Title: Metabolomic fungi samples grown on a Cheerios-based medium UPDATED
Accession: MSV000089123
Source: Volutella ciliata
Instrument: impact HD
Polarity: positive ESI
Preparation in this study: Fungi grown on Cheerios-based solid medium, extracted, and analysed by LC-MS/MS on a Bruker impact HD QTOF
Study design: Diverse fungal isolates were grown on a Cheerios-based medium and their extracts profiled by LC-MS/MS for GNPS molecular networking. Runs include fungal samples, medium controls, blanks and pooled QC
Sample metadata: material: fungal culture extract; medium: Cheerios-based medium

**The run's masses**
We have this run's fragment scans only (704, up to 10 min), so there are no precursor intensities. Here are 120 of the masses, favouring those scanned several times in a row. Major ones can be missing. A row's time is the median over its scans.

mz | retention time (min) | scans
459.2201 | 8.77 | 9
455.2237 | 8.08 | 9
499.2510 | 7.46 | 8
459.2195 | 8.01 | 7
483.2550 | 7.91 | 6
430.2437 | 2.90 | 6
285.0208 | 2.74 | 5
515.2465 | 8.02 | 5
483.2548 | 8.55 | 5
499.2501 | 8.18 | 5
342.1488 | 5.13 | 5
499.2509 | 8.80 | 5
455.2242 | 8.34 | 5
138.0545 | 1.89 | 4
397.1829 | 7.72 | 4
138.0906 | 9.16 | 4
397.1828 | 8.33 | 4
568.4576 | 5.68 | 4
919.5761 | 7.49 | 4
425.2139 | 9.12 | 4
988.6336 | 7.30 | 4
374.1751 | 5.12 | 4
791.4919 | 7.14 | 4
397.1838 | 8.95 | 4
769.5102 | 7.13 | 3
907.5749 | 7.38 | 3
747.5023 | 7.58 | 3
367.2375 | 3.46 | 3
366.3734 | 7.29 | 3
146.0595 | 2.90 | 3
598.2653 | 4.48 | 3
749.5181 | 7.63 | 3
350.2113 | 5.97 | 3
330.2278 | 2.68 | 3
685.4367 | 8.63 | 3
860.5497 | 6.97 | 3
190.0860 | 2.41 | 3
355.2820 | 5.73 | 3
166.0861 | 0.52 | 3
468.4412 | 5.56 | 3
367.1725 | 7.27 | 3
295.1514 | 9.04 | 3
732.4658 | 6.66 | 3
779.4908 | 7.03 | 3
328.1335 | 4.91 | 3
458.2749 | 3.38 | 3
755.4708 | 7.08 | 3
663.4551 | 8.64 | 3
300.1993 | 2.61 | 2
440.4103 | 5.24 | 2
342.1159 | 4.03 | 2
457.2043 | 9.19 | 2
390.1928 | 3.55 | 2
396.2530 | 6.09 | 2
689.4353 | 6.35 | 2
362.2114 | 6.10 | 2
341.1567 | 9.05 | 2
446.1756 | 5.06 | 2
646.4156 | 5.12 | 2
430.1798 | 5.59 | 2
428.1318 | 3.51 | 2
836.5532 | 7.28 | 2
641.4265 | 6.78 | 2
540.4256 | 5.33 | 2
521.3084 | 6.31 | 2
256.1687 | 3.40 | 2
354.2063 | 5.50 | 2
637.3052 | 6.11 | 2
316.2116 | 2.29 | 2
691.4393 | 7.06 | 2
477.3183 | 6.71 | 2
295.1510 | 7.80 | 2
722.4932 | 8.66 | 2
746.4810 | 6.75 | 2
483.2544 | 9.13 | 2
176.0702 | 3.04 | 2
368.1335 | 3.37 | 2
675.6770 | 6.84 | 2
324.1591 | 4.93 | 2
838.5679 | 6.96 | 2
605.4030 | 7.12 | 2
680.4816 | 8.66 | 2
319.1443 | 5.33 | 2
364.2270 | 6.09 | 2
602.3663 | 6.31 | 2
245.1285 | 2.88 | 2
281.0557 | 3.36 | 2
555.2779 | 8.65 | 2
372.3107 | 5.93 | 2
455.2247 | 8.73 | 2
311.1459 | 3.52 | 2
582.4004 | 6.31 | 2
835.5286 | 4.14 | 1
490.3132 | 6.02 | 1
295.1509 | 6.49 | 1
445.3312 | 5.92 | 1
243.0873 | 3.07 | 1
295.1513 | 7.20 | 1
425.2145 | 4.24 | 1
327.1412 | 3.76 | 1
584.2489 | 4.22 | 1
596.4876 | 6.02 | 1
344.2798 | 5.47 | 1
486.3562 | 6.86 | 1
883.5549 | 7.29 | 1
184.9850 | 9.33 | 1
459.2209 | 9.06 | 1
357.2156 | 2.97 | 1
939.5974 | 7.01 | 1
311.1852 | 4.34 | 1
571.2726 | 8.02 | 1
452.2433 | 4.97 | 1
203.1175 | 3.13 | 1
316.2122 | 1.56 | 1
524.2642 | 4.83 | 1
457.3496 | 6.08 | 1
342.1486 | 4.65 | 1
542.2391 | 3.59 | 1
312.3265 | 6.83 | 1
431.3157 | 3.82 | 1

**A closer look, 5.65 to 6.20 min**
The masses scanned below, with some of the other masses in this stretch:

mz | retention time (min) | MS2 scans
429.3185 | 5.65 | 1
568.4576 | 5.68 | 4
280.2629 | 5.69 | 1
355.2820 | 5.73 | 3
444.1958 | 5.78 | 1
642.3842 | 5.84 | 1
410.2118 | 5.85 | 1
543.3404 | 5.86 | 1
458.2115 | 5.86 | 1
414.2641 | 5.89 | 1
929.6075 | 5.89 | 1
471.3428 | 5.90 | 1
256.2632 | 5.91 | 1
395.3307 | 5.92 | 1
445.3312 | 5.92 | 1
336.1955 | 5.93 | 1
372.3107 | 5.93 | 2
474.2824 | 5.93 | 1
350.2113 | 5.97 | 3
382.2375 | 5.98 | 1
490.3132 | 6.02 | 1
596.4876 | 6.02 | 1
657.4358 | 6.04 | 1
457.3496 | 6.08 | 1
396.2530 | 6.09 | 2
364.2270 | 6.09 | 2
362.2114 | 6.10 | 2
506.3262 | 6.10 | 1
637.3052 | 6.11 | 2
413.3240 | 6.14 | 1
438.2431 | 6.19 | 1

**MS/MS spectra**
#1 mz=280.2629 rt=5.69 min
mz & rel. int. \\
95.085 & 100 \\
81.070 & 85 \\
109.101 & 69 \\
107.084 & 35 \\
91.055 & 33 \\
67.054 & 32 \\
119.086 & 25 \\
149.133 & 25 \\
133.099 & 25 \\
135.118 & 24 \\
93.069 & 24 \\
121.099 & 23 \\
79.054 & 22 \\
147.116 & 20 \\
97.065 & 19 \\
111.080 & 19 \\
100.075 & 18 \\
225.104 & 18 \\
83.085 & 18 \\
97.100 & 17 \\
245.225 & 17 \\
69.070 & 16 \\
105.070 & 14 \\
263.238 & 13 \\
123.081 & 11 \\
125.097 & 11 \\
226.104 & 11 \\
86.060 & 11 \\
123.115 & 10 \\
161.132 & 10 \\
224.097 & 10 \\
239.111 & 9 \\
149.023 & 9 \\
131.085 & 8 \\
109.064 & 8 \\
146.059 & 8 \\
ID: A weak lead: FA 18:2 amide, C18H33NO, [M+H]+. (p = 0.64).
Peak assignments:
  67.054 C5H7+
  69.070 C5H9+
  79.054 C6H7+
  81.070 C6H9+ loss of C12H25NO
  83.085 C6H11+ loss of C12H23NO
  86.060 C4H8NO+ loss of C14H26
  93.069 C7H9+ loss of C11H25NO
  95.085 C7H11+ loss of C11H23NO
  97.065 C6H9O+ loss of C12H25N
  97.100 C7H13+ loss of C11H21NO
  100.075 C5H10NO+ loss of C13H24
  105.070 C8H9+
  109.064 C7H9O+ loss of C11H25N
  109.101 C8H13+ loss of C10H21NO
  111.080 C7H11O+ loss of C11H23N
  119.086 C9H11+
  123.115 C9H15+ loss of C9H19NO
  131.085 C10H11+
  147.116 C11H15+
  149.133 C11H17+ loss of C7H17NO
  245.225 C18H29+ loss of H2O + NH3

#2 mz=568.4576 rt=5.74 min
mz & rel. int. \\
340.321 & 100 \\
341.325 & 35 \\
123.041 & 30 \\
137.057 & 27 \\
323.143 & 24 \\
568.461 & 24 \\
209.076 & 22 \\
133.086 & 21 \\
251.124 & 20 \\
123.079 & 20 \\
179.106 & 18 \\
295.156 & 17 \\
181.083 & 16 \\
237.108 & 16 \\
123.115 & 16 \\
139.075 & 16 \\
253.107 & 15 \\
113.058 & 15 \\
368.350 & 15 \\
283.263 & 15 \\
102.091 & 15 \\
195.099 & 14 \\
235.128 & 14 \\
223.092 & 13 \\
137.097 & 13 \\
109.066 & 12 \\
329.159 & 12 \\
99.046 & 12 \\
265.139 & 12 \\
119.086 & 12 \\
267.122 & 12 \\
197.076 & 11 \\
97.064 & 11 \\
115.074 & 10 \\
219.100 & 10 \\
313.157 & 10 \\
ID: Best ion formula, uncertain: C33H62NO6+.

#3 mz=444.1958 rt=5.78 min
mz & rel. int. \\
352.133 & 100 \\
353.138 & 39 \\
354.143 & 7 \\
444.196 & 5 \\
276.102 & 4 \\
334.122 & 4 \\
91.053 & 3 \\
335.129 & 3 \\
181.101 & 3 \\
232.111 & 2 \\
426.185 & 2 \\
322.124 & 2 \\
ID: Formula candidates: C21H35NO5PS+, score 0.11. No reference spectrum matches.

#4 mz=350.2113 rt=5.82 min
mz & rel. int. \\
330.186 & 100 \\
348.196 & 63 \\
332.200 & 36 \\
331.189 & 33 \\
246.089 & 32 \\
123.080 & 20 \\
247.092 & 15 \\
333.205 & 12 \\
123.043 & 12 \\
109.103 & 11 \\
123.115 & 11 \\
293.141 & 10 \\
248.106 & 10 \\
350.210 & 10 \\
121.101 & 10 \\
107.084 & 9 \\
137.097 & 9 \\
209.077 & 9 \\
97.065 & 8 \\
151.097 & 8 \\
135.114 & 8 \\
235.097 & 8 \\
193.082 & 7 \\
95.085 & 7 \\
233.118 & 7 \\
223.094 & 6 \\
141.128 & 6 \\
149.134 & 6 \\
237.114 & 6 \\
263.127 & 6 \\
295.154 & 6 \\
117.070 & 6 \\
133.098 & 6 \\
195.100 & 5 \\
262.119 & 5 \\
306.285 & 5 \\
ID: Mass differences fit H2O to 332.200. Small ions: 121.101 C9H13+, 117.070 C9H9+, 95.085 C7H11+. Formula: undetermined. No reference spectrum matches.

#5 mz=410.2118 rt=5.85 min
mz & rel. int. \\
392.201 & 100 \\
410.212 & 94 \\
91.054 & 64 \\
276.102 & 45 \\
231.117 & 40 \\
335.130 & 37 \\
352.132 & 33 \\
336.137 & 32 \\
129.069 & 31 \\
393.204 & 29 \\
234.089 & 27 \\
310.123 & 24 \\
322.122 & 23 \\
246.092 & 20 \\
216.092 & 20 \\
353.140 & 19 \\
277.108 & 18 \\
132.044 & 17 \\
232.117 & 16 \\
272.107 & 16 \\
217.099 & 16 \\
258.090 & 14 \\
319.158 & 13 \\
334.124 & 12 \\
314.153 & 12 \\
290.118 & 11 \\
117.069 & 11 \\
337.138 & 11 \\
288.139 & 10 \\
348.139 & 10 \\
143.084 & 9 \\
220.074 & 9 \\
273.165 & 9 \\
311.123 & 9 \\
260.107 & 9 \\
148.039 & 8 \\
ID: Best ion formula, uncertain: C28H28NO2+. (p = 0.53).
Peak assignments:
  91.054 C7H7+
  117.069 C9H9+
  129.069 C10H9+
  132.044 C8H6NO+
  148.039 C8H6NO2+
  216.092 C17H12+•
  220.074 C15H10NO+ loss of C13H18O
  231.117 C18H15+ loss of C10H13NO2
  234.089 C16H12NO+ loss of C12H16O
  258.090 C18H12NO+ loss of C10H16O
  260.107 C18H14NO+ loss of C10H14O
  272.107 C19H14NO+ loss of C9H14O
  276.102 C18H14NO2+ loss of C10H14
  288.139 C20H18NO+ loss of C8H10O
  290.118 C19H16NO2+ loss of C9H12
  314.153 C22H20NO+ loss of C6H8O
  322.122 C23H16NO+ loss of C5H12O
  335.130 C24H17NO+•
  336.137 C24H18NO+ loss of C4H10O
  352.132 C24H18NO2+ loss of C4H10
  353.140 C24H19NO2+•
  392.201 C28H26NO+ loss of H2O
  410.212 C28H28NO2+ precursor

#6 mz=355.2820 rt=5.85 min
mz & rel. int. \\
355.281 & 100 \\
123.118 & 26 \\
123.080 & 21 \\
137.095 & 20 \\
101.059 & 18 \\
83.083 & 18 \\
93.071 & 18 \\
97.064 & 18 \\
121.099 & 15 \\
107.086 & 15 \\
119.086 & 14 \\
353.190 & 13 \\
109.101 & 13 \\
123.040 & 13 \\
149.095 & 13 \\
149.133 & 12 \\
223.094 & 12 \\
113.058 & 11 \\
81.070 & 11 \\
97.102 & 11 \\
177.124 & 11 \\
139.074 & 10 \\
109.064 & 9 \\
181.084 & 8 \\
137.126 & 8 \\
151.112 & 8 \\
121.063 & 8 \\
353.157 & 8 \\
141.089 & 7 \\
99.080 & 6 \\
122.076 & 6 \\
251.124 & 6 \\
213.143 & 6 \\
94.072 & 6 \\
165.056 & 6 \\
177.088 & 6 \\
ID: Best ion formula, uncertain: C21H39O4+. This scan alone may not settle the call.

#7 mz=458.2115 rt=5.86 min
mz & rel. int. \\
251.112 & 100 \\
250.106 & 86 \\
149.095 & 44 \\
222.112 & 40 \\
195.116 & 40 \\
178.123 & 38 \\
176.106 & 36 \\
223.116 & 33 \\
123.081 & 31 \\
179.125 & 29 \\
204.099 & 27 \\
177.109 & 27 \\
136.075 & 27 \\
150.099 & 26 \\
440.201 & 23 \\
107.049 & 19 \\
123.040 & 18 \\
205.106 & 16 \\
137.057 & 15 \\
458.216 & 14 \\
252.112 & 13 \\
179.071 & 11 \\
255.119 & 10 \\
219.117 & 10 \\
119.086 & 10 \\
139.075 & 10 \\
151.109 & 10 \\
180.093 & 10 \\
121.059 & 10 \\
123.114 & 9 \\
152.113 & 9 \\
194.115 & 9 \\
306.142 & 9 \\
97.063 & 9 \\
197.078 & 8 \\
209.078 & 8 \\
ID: Small ions: 139.075 C8H11O2+, 136.075 C8H10NO+, 107.049 C7H7O+. Commonly read as 136.075 (tyrosine immonium), though other structures fit. Formula candidates: C20H32N3O9+, score 0.22. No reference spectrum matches.

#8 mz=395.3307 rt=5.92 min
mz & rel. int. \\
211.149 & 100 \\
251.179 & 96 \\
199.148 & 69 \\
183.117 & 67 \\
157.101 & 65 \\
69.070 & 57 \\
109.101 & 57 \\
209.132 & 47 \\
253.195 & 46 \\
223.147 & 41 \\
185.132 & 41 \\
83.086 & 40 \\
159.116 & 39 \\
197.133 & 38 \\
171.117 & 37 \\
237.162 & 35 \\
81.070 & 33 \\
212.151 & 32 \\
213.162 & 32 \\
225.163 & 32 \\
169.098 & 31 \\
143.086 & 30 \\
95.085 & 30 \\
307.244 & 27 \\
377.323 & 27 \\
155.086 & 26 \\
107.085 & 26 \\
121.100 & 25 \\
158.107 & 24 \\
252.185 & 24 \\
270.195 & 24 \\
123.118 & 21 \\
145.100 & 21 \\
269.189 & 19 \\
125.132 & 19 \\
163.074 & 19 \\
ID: Composition C28H43O+; not identified further. (p = 1.00).
Peak assignments:
  69.070 C5H9+
  81.070 C6H9+
  83.086 C6H11+
  95.085 C7H11+
  107.085 C8H11+
  109.101 C8H13+
  121.100 C9H13+
  125.132 C9H17+
  145.100 C11H13+
  157.101 C12H13+
  159.116 C12H15+
  171.117 C13H15+
  183.117 C14H15+
  185.132 C14H17+
  199.148 C15H19+ loss of C13H24O
  209.132 C16H17+ loss of C12H26O
  213.162 C16H21+ loss of C12H22O
  223.147 C17H19+ loss of C11H24O
  225.163 C17H21+ loss of C11H22O
  237.162 C18H21+ loss of C10H22O
  251.179 C19H23+ loss of C9H20O
  253.195 C19H25+ loss of C9H18O
  269.189 C19H25O+ loss of C9H18
Structure candidates, most likely first:
  20% Cerevisterol, CC(C)C(C)C=CC(C)C1CCC2C3=CC(O)C4(O)CC(O)CCC4(C)C3CCC21C as [M+H-2H2O]+
  14% ergosta-5,7,22,24(28)-tetraen-3beta-ol, C=C(C=CC(C)C1CCC2C3=CC=C4CC(O)CCC4(C)C3CCC21C)C(C)C as [M+H]+
  6% 2beta,3beta,12alpha-trihydroxyergosta-7,22-diene, CC(C)C(C)C=CC(C)C1CCC2C3=CCC4CC(O)C(O)CC4(C)C3CC(O)C21C as [M+H-2H2O]+
  60% not listed

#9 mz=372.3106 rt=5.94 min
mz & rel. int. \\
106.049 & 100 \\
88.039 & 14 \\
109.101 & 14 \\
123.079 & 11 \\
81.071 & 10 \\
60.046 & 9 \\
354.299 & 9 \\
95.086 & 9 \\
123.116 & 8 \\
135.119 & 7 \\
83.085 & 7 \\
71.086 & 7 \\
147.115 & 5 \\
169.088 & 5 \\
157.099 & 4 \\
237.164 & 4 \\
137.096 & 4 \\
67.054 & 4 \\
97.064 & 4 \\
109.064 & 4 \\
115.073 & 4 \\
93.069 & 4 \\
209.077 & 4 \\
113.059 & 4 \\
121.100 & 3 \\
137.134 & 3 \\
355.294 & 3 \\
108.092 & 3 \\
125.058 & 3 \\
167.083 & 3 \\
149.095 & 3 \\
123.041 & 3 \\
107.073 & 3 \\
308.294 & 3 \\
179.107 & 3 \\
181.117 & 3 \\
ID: Composition C21H42NO4+; not identified further. (p = 1.00). Likely class: Carboxylic acids and derivatives.
Peak assignments:
  67.054 C5H7+
  71.086 C5H11+
  83.085 C6H11+
  88.039 C3H6NO2+
  95.086 C7H11+
  106.049 C3H8NO3+
  109.101 C8H13+
  123.116 C9H15+
  137.096 C9H13O+
  354.299 C21H40NO3+ loss of H2O

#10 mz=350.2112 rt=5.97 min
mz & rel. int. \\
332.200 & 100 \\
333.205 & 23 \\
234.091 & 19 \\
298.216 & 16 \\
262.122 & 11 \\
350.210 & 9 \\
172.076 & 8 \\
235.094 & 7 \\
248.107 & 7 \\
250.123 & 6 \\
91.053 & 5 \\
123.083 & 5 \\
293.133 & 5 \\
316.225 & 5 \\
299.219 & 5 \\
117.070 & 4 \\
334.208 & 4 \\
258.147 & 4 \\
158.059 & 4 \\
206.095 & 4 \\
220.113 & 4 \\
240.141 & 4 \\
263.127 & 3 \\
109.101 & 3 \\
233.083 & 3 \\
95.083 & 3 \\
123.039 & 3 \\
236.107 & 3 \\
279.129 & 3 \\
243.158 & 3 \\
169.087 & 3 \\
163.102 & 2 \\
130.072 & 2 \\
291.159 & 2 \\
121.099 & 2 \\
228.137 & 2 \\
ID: Best ion formula, uncertain: C23H28NO2+. (p = 0.59).
Peak assignments:
  91.053 C7H7+
  117.070 C9H9+
  172.076 C11H10NO+ loss of C12H18O
  234.091 C16H12NO+ loss of C7H16O
  248.107 C17H14NO+ loss of C6H14O
  262.122 C18H16NO+ loss of C5H12O
  332.200 C23H26NO+ loss of H2O
  350.210 C23H28NO2+ precursor

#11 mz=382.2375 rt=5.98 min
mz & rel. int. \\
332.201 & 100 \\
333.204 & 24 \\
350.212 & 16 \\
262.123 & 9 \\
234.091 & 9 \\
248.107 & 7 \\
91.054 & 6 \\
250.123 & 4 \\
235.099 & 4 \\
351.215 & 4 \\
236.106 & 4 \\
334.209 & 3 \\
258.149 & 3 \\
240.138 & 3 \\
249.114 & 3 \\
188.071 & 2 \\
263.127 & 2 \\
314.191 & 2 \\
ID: Ion C24H32NO3+, likely [M+H]+ of C24H31NO3; structure open. (p = 0.84).
Peak assignments:
  91.054 C7H7+
  250.123 C17H16NO+ loss of C7H16O2
  332.201 C23H26NO+

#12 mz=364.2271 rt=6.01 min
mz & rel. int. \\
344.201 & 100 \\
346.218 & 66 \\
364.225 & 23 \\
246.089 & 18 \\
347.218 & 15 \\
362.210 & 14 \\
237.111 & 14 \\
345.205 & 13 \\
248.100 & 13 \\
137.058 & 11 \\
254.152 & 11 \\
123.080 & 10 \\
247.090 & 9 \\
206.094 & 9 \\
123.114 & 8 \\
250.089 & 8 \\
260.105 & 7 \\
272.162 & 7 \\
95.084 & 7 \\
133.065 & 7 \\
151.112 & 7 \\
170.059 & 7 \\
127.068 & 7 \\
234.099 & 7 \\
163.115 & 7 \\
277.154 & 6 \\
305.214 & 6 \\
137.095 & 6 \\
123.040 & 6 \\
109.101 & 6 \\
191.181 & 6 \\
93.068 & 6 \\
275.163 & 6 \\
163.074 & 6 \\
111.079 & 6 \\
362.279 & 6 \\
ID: Best ion formula, uncertain: C24H30NO2+. This scan alone may not settle the call.

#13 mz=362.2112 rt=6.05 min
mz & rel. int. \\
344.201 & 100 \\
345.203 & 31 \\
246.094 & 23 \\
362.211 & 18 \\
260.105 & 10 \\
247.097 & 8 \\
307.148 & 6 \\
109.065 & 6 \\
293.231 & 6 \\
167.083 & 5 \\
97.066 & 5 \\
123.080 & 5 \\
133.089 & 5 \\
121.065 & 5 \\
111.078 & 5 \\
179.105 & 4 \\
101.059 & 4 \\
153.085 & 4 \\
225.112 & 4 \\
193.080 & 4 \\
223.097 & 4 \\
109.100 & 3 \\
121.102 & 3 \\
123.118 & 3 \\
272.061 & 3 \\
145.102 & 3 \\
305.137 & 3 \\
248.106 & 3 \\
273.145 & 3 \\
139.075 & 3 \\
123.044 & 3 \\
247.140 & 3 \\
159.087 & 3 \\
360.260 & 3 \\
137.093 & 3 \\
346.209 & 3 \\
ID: Best ion formula, uncertain: C24H28NO2+. (p = 0.73).
Peak assignments:
  109.065 C7H9O+
  121.065 C8H9O+
  179.105 C11H15O2+ loss of C13H13N
  260.105 C18H14NO+ loss of C6H14O
  344.201 C24H26NO+ loss of H2O
  362.211 C24H28NO2+ precursor

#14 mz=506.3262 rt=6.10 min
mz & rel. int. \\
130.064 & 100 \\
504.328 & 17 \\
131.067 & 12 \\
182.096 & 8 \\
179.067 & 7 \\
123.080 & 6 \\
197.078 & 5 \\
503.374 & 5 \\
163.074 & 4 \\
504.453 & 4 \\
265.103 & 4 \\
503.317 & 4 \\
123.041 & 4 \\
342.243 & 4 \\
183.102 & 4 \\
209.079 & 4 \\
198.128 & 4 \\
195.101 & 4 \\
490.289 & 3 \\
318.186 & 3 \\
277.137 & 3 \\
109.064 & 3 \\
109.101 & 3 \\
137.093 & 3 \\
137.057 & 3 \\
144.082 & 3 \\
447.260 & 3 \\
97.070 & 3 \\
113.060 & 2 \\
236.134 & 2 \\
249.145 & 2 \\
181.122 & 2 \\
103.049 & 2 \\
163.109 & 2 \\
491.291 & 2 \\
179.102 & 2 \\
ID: Best ion formula, uncertain: C32H44NO4+. (p = 0.80).
Peak assignments:
  130.064 C9H8N+
  163.074 C10H11O2+
  182.096 C13H12N+
  342.243 C22H32NO2+ loss of C10H12O2

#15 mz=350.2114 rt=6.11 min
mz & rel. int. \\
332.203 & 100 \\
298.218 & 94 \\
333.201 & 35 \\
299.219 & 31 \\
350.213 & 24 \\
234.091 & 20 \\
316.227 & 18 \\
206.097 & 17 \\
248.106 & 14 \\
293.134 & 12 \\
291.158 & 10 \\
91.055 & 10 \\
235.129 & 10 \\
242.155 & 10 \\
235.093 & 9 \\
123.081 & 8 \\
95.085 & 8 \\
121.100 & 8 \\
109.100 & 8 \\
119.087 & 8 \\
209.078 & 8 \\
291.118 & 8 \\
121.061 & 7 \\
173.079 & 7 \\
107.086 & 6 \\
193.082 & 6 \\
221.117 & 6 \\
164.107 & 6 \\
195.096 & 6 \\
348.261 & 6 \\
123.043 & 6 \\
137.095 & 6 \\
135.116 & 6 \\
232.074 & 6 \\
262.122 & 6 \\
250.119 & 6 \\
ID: Small ions: 164.107 C10H14NO+, 135.116 C10H15+, 121.100 C9H13+, 109.100 C8H13+, 107.086 C8H11+, 95.085 C7H11+. Formula: undetermined. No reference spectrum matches.

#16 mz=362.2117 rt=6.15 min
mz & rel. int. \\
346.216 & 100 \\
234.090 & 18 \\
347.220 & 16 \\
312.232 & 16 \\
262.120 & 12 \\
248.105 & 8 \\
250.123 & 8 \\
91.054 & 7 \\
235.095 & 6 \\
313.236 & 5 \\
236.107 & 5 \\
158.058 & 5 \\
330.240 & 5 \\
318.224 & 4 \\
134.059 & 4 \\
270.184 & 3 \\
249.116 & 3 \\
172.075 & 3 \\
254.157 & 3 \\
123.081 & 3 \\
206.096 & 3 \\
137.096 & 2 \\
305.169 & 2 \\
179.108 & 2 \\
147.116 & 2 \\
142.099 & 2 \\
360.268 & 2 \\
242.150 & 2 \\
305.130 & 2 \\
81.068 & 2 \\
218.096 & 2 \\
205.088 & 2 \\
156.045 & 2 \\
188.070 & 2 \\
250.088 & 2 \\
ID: Best ion formula, uncertain: C24H28NO2+.

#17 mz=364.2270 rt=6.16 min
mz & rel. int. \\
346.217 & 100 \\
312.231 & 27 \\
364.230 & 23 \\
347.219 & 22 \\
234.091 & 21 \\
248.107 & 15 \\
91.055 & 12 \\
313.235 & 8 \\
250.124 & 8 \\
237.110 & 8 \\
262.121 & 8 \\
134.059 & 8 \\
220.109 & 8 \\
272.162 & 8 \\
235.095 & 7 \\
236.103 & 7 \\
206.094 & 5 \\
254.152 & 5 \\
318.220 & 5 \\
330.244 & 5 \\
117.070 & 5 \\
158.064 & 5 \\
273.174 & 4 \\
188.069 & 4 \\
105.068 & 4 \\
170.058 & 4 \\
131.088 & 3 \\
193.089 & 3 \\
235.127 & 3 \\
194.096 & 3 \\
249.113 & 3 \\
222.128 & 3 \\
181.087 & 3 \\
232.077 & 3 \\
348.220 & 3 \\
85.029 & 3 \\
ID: Ion C24H30NO2+, likely [M+H]+ of C24H29NO2; structure open.

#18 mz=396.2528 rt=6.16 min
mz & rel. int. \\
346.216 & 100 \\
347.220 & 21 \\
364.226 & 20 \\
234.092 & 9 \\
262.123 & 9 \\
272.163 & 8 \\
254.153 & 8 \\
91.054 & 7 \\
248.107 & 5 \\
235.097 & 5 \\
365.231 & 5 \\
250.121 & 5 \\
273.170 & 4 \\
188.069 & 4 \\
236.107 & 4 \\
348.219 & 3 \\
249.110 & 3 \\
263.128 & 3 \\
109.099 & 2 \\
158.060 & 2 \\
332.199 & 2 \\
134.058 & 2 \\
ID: Ion C25H34NO3+, likely [M+H]+ of C25H33NO3; structure open. (p = 0.95).
Peak assignments:
  91.054 C7H7+
  250.121 C17H16NO+ loss of C8H18O2
  254.153 C17H20NO+ loss of C8H14O2
  272.163 C17H22NO2+ loss of C8H12O
  346.216 C24H28NO+
  364.226 C24H30NO2+ loss of CH4O

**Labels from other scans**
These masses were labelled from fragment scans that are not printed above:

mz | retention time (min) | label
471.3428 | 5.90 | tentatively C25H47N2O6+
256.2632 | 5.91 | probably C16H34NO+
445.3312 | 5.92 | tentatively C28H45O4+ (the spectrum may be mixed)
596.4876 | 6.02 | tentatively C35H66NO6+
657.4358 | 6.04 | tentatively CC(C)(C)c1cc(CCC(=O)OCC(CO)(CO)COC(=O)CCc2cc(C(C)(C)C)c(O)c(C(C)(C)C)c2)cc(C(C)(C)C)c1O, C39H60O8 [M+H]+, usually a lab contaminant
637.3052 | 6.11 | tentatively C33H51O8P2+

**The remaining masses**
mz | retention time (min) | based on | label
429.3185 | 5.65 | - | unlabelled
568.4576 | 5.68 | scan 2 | tentatively C33H62NO6+
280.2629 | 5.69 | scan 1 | tentatively FA 18:2 amide, C18H33NO [M+H]+
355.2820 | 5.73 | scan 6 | tentatively C21H39O4+
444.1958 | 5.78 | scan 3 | unlabelled
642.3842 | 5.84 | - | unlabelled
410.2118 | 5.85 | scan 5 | tentatively C28H28NO2+
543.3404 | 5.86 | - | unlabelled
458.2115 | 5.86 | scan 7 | unlabelled
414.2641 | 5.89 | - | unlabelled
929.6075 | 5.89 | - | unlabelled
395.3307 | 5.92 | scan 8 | C28H43O+
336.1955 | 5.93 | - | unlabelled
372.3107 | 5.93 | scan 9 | C21H42NO4+
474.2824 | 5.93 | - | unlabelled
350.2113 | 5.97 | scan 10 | tentatively C23H28NO2+
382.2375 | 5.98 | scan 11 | probably C24H31NO3 [M+H]+
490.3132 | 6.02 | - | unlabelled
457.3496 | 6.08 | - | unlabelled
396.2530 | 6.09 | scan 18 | probably C25H33NO3 [M+H]+
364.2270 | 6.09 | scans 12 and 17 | probably C24H29NO2 [M+H]+
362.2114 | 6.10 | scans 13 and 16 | tentatively C24H28NO2+
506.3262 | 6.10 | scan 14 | tentatively C32H44NO4+
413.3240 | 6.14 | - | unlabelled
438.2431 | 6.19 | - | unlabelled